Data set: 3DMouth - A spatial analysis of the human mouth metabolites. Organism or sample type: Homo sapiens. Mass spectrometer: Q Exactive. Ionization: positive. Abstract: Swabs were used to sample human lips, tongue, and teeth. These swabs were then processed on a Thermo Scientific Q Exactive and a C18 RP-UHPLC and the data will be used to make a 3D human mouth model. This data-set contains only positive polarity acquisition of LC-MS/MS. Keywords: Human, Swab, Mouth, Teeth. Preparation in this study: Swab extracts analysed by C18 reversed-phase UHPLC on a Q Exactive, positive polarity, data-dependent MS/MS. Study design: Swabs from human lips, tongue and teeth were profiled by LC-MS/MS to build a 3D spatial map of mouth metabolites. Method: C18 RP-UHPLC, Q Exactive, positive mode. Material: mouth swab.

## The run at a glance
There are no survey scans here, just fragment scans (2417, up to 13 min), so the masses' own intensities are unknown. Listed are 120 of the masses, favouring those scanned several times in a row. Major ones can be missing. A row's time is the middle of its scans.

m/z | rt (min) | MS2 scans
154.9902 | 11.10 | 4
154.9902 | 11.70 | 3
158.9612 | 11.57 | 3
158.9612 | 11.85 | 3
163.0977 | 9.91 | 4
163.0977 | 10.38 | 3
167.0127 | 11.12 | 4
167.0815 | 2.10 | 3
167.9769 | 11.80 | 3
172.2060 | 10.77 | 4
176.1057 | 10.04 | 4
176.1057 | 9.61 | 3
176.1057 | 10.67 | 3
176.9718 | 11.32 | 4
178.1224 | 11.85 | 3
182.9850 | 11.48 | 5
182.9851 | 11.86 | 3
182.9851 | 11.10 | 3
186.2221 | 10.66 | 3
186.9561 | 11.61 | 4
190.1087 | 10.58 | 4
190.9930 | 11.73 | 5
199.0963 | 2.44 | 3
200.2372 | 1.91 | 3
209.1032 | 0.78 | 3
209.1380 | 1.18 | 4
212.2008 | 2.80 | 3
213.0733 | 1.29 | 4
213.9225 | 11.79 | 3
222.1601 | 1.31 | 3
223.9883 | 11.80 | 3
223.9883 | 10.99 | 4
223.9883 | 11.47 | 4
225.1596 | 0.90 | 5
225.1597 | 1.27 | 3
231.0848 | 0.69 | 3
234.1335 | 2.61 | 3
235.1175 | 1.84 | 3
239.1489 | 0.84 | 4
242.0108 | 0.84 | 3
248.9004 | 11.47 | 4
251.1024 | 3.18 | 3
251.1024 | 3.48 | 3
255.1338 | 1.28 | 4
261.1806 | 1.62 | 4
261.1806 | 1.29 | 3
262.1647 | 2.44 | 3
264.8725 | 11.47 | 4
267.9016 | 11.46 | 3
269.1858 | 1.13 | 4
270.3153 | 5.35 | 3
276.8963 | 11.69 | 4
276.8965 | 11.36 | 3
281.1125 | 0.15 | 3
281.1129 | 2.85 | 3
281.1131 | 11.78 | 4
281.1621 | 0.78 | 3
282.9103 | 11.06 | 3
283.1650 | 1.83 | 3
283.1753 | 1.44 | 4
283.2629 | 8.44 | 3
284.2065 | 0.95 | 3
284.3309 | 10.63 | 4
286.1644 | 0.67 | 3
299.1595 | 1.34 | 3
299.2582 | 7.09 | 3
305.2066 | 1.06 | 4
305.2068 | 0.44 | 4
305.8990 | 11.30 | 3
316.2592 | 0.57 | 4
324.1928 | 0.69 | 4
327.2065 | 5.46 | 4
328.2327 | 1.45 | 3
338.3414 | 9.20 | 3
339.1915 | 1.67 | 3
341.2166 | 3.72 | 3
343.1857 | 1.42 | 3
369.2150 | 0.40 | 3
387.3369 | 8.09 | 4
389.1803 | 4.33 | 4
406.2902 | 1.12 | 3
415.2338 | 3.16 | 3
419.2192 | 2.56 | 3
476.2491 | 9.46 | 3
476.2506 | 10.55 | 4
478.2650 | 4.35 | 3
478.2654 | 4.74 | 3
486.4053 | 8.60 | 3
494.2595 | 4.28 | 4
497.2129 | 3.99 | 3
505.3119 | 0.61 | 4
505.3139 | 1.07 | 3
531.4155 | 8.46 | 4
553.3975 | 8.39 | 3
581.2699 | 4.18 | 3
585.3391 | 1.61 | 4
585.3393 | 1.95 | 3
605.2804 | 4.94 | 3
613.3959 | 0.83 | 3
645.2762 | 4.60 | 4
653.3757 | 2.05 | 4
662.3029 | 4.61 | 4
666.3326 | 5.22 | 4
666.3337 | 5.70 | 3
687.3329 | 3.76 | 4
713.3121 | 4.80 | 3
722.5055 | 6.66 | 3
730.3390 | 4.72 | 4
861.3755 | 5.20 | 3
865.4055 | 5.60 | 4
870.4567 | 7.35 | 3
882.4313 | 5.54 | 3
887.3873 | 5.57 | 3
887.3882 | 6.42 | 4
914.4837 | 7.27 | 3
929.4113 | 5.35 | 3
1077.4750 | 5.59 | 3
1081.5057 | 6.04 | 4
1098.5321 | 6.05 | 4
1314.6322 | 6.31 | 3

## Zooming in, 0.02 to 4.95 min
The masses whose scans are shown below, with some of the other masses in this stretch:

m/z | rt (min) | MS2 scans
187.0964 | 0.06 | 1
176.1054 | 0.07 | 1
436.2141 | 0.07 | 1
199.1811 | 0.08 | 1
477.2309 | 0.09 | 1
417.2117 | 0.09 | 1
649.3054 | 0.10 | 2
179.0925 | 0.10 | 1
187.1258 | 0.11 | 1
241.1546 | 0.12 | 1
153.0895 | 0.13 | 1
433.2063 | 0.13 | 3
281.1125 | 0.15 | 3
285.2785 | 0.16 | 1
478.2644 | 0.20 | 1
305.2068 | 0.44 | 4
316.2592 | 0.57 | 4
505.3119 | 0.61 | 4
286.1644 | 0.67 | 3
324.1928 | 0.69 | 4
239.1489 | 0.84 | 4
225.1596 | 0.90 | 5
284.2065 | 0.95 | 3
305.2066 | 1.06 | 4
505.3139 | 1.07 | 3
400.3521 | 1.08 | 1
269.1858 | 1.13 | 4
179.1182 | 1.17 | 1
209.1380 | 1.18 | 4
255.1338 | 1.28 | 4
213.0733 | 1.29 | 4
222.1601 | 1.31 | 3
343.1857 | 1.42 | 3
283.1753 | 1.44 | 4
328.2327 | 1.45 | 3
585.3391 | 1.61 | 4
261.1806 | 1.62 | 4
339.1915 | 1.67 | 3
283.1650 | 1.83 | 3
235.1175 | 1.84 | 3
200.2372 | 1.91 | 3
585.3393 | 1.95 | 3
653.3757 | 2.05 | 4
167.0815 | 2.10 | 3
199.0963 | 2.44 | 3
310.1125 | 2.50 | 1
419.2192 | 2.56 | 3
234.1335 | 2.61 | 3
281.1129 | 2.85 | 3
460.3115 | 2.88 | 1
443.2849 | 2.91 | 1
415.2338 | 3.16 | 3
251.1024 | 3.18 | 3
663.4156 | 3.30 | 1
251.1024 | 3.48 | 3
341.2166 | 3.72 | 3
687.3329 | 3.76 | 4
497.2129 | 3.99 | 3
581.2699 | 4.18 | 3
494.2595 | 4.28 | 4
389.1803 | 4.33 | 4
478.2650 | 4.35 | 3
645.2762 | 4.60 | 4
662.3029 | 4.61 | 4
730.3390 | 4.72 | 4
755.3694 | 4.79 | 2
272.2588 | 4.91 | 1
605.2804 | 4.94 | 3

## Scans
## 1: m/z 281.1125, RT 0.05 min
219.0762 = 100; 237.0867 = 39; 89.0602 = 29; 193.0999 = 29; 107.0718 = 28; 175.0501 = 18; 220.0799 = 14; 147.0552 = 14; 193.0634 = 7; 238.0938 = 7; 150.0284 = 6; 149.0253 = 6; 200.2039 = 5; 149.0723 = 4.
Low-mass fragments fit 89.0602 C4H9O2+. Tentative formulas, best first: C13H17N2O5+, score 0.48.

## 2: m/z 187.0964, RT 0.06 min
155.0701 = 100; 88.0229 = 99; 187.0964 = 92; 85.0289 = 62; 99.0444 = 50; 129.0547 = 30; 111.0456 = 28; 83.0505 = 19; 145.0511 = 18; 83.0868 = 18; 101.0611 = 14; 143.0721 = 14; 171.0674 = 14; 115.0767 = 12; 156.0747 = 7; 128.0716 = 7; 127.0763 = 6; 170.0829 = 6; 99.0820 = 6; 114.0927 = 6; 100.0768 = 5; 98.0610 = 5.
Reads as inorganic or metal-containing ion. A better scan would help confirm this. Confidence 0.75.

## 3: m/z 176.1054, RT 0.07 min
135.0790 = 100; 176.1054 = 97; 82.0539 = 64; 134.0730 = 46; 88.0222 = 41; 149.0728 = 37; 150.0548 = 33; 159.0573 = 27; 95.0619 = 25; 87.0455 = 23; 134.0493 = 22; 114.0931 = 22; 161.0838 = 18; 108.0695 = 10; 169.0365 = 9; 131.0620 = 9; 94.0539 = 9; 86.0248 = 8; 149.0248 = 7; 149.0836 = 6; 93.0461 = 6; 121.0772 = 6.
Low-mass fragments fit 86.0248 C3H4NO2+.

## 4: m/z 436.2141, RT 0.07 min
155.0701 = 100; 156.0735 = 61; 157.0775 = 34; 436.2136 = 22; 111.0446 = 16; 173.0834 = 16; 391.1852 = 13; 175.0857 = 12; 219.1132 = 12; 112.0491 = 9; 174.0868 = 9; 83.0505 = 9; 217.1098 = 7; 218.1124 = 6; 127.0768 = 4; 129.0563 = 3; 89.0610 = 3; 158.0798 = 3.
Likely magnesium adduct ion: MgC16H34N3O9+. Confidence 0.76.

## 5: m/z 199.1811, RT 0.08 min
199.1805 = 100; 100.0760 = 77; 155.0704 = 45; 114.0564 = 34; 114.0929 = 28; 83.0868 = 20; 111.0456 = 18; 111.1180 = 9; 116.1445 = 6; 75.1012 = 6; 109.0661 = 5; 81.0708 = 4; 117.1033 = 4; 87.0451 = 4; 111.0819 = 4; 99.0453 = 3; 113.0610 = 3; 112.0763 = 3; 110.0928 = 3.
Tentative composition C11H23N2O+. A better scan would help confirm this.

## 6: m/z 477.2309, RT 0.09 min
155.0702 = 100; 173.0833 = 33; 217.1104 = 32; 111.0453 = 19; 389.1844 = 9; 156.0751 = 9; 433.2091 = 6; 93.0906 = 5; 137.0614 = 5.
Ion C22H37O11+, likely [M+H]+ of C22H36O11; structure open. Confidence 0.77.
Assigned peaks:
- 111.0453: C6H7O2+
- 389.1844: C18H29O9+ (C4H8O2 lost)
- 433.2091: C20H33O10+ (C2H4O lost)
Chance of each structure for C22H36O11 [M+H]+:
- O=C1CCCCC(=O)OCCOCCOC(=O)CCCCC(=O)OCCOCCOCCO1 (in silico) 0.20
- other 0.80

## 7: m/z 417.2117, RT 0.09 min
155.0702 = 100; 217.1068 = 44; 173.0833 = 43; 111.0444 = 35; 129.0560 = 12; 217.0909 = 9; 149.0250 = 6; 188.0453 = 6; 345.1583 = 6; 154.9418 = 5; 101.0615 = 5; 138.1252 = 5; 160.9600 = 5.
Ion C20H33O9+, likely [M+H]+ of C20H32O9; structure open. Confidence 0.71.
Assigned peaks:
- 111.0444: C6H7O2+
- 129.0560: C6H9O3+
- 217.1068: C10H17O5+
Chance of each structure for C20H32O9 [M+H]+:
- O=C1CCCCC(=O)OCCOCCOC(=O)CCCCC(=O)OCCCCO1 (in silico) 0.12
- CC1CCOC(=O)CCCCC(=O)OCCOCCOC(=O)CCCCC(=O)O1 (in silico) 0.03
- other 0.85

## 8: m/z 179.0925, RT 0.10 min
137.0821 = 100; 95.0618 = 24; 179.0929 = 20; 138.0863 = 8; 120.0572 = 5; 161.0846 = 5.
Ion C8H11N4O+, likely [M+H]+ of C8H10N4O; structure open. A better scan would help confirm this. Confidence 0.83.
Assigned peaks:
- 137.0821: C6H9N4+ (C2H2O lost)
- 179.0929: C8H11N4O+ (precursor)
Chance of each structure for C8H10N4O [M+H]+:
- 1-(6,7-dihydro-5H-pyrazino[2,3-c]pyridazin-8-yl)ethanone, CC(=O)N1CCNc2ccnnc21 0.09
- Cc1nc(N)nc2c1CCC(=O)N2 0.03
- other 0.88

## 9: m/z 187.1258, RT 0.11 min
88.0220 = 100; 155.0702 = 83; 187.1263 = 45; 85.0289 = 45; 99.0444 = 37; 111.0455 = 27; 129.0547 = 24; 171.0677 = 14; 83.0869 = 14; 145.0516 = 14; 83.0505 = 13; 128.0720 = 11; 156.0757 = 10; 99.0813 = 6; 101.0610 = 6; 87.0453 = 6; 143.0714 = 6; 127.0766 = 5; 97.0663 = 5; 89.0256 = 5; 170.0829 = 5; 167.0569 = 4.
Reads as inorganic or metal-containing ion. A better scan would help confirm this. Confidence 0.76.

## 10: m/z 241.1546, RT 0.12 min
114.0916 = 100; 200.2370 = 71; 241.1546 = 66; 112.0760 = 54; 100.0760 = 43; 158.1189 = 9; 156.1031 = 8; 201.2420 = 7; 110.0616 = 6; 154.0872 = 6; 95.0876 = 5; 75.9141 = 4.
Ion C12H21N2O3+, likely [M+H]+ of C12H20N2O3; structure open. Confidence 0.86.
Assigned peaks:
- 100.0760: C5H10NO+
- 112.0760: C6H10NO+
- 114.0916: C6H12NO+
- 154.0872: C8H12NO2+ (C4H9NO lost)
- 156.1031: C8H14NO2+ (C4H7NO lost)
- 158.1189: C8H16NO2+ (C4H5NO lost)
- 241.1546: C12H21N2O3+ (precursor)

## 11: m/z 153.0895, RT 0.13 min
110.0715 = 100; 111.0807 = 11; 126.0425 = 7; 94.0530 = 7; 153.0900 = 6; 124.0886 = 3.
Ion C9H13O2+, likely [M+H]+ of C9H12O2; structure open.

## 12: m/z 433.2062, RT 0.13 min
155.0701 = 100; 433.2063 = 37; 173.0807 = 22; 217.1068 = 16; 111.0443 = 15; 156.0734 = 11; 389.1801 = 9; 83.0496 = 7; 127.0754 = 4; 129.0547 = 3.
Tentatively 1,4,7,14,17,20-hexaoxacyclohexacosane-8,13,21,26-tetrone, O=C1CCCCC(=O)OCCOCCOC(=O)CCCCC(=O)OCCOCCO1 (C20H32O10, [M+H]+). Confidence 0.67. Class: Carboxylic acids and derivatives.
Assigned peaks:
- 83.0496: C5H7O+
- 111.0443: C6H7O2+
- 127.0754: C7H11O2+
- 173.0807: C8H13O4+
- 217.1068: C10H17O5+
- 389.1801: C18H29O9+ (C2H4O lost)
- 433.2063: C20H33O10+ (precursor)
Chance of each structure for C20H32O10 [M+H]+:
- 1,4,7,14,17,20-hexaoxacyclohexacosane-8,13,21,26-tetrone, O=C1CCCCC(=O)OCCOCCOC(=O)CCCCC(=O)OCCOCCO1 0.67
- other 0.33

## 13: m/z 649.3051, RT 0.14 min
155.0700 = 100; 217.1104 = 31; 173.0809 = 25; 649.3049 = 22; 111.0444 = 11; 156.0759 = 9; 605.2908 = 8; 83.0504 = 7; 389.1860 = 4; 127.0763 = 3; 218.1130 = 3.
Tentative composition C30H49O15+. Confidence 0.66.
Assigned peaks:
- 83.0504: C5H7O+
- 111.0444: C6H7O2+
- 173.0809: C8H13O4+
- 649.3049: C30H49O15+ (precursor)
Chance of each structure for C30H48O15 [M+H]+:
- O=C1CCCCC(=O)OCCOCCOC(=O)CCCCC(=O)OCCOCCOC(=O)CCCCC(=O)OCCOCCO1 (in silico) 0.22
- other 0.78

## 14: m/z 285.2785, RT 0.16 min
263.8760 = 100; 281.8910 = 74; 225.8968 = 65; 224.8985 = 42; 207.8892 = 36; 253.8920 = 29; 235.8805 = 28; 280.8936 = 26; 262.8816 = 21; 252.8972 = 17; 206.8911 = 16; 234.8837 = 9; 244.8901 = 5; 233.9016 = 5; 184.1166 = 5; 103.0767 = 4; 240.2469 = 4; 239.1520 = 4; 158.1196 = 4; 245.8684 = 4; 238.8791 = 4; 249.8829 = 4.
Tentative composition C18H37O2+. A better scan would help confirm this. Much of the strong signal is not assigned to this ion.

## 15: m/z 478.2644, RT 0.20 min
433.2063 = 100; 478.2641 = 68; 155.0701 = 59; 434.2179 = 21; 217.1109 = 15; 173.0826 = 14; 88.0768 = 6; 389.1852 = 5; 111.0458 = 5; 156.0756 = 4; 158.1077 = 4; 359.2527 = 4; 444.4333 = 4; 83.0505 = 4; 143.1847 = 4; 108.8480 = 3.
Mass differences fit C2H7N to 433.2063. Low-mass fragments fit 88.0768 C4H10NO+.

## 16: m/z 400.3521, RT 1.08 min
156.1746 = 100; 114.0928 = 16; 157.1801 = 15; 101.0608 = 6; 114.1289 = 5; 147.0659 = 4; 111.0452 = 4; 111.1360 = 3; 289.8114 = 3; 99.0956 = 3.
Low-mass fragments fit 156.1746 C10H22N+, 114.0928 C6H12NO+, 101.0608 C5H9O2+. Tentative formulas, best first: C22H46N3O3+, score 0.09.

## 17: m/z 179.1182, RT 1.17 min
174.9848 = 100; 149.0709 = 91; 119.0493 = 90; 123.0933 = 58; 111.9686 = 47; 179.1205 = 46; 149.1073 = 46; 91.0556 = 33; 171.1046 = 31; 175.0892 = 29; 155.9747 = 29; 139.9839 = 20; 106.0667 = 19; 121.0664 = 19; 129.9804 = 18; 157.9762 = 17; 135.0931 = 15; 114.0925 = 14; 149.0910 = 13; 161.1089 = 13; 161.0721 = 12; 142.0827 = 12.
Composition C10H15N2O+; not identified further.

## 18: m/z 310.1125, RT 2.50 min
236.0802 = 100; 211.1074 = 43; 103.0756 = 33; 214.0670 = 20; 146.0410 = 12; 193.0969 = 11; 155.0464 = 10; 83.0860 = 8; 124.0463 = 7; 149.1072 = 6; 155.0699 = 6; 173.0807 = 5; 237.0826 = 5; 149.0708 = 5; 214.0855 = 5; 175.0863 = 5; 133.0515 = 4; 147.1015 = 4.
Low-mass fragments fit 83.0860 C6H11+.

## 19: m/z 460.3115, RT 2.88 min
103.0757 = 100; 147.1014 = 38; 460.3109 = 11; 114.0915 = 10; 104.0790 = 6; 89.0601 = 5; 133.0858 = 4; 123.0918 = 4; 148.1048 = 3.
Tentatively COCCOCCOCCOCCOCCOCCOCCOCCOCCOC (C20H42O10, [M+NH4]+). Confidence 0.64.
Assigned peaks:
- 89.0601: C4H9O2+
- 103.0757: C5H11O2+
- 133.0858: C6H13O3+
- 147.1014: C7H15O3+
- 460.3109: C20H46NO10+ (precursor)
Chance of each structure for C20H42O10 [M+NH4]+:
- COCCOCCOCCOCCOCCOCCOCCOCCOCCOC 0.64
- other 0.36

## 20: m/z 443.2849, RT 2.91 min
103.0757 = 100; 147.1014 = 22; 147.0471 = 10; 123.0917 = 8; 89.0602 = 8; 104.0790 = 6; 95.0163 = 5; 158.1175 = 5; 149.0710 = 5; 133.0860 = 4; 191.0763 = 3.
Appears at about the same time as scan 19, and the two masses fit one molecule, C20H42O10, as [M+NH4]+ there and [M+H]+ here. That would make the ion C20H43O10+.
Assigned peaks:
- 89.0602: C4H9O2+
- 103.0757: C5H11O2+
- 133.0860: C6H13O3+
- 147.1014: C7H15O3+

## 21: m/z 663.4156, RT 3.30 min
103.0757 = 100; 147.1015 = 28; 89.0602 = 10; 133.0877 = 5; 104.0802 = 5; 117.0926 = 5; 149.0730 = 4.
Composition C30H63O15+; not identified further. This ion alone may not settle the call. Confidence 0.92.
Assigned peaks:
- 89.0602: C4H9O2+
- 103.0757: C5H11O2+
- 147.1015: C7H15O3+

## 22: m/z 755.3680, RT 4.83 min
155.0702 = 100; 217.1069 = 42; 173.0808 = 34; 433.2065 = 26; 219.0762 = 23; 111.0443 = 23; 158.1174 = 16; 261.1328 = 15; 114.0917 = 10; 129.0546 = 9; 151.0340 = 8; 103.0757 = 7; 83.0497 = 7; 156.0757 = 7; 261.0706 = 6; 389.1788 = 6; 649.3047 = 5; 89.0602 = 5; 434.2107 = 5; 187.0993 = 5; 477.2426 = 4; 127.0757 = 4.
Composition C34H59O18+; not identified further. Confidence 0.95.
Assigned peaks:
- 83.0497: C5H7O+
- 89.0602: C4H9O2+
- 103.0757: C5H11O2+
- 111.0443: C6H7O2+
- 129.0546: C6H9O3+
- 173.0808: C8H13O4+
- 217.1069: C10H17O5+
- 261.1328: C12H21O6+
- 389.1788: C18H29O9+
- 433.2065: C20H33O10+
- 649.3047: C30H49O15+

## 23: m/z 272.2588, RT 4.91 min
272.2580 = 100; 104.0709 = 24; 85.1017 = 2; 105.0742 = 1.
Composition C16H34NO2+; not identified further. Confidence 1.00.
Assigned peaks:
- 85.1017: C6H13+
- 104.0709: C4H10NO2+
- 272.2580: C16H34NO2+ (precursor)

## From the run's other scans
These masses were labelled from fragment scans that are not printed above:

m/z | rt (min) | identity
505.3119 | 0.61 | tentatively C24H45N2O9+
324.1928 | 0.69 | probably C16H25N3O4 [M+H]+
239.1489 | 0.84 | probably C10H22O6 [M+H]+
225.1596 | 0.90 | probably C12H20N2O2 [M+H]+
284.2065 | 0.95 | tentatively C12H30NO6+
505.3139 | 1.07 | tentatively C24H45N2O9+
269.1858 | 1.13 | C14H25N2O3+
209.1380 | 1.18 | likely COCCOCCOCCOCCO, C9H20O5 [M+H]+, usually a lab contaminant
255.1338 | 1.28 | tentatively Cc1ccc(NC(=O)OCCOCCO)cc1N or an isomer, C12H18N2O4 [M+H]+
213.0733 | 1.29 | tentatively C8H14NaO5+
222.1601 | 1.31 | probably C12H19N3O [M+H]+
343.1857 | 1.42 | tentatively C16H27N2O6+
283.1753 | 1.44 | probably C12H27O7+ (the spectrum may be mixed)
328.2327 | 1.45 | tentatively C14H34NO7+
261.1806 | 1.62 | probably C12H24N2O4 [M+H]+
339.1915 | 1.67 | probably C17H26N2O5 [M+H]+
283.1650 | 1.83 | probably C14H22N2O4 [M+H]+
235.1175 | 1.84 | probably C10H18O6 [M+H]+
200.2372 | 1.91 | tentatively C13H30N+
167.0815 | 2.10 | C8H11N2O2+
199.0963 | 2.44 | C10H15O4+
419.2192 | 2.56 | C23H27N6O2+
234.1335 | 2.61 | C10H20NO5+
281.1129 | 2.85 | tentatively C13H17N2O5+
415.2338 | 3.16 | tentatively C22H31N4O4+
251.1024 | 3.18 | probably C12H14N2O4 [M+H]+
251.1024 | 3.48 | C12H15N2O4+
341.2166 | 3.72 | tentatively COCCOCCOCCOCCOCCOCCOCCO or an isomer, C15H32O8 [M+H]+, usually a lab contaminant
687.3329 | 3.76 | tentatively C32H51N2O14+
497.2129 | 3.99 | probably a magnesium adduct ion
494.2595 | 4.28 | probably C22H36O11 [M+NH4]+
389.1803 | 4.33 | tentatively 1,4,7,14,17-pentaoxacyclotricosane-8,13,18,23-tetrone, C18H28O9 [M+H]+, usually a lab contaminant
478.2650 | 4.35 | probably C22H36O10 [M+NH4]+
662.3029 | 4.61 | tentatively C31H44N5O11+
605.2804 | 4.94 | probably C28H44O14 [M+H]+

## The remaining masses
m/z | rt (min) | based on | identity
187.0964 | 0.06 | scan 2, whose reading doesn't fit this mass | unknown
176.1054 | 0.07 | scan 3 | unknown
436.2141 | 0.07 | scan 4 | probably a magnesium adduct ion
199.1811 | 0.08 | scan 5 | tentatively C11H23N2O+
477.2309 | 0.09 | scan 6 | probably C22H36O11 [M+H]+
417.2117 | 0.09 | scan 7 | probably C20H32O9 [M+H]+
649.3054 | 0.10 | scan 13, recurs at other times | tentatively C30H49O15+ (perhaps background, or a peak's tail)
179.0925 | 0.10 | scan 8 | probably C8H10N4O [M+H]+
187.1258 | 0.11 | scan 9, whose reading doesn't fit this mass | unknown
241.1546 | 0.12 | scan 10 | probably C12H20N2O3 [M+H]+
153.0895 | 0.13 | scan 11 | probably C9H12O2 [M+H]+
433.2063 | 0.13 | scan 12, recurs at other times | tentatively 1,4,7,14,17,20-hexaoxacyclohexacosane-8,13,21,26-tetrone, C20H32O10 [M+H]+, usually a lab contaminant (perhaps background, or a peak's tail)
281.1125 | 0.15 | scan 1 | unknown
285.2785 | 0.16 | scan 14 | tentatively C18H37O2+ (the spectrum may be mixed)
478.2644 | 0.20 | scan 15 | unknown
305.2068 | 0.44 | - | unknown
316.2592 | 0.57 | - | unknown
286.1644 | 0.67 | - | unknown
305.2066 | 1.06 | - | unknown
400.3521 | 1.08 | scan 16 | unknown
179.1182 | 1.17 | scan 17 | probably C10H15N2O+
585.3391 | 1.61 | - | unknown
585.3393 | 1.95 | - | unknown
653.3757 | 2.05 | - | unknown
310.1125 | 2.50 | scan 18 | unknown
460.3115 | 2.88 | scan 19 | tentatively COCCOCCOCCOCCOCCOCCOCCOCCOCCOC, C20H42O10 [M+NH4]+, usually a lab contaminant
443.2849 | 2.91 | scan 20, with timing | probably [M+H]+ of the molecule that gives 460.3115 (tentatively COCCOCCOCCOCCOCCOCCOCCOCCOCCOC), usually a lab contaminant
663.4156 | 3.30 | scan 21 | probably C30H63O15+
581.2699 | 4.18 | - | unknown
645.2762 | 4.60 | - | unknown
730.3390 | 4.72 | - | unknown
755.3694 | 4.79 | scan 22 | C34H59O18+
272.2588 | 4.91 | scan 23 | C16H34NO2+

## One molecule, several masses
- At 2.88 min, 2 masses probably come from one molecule, tentatively COCCOCCOCCOCCOCCOCCOCCOCCOCCOC (C20H42O10), usually a lab contaminant: 460.3115 [M+NH4]+ and 443.2849 [M+H]+.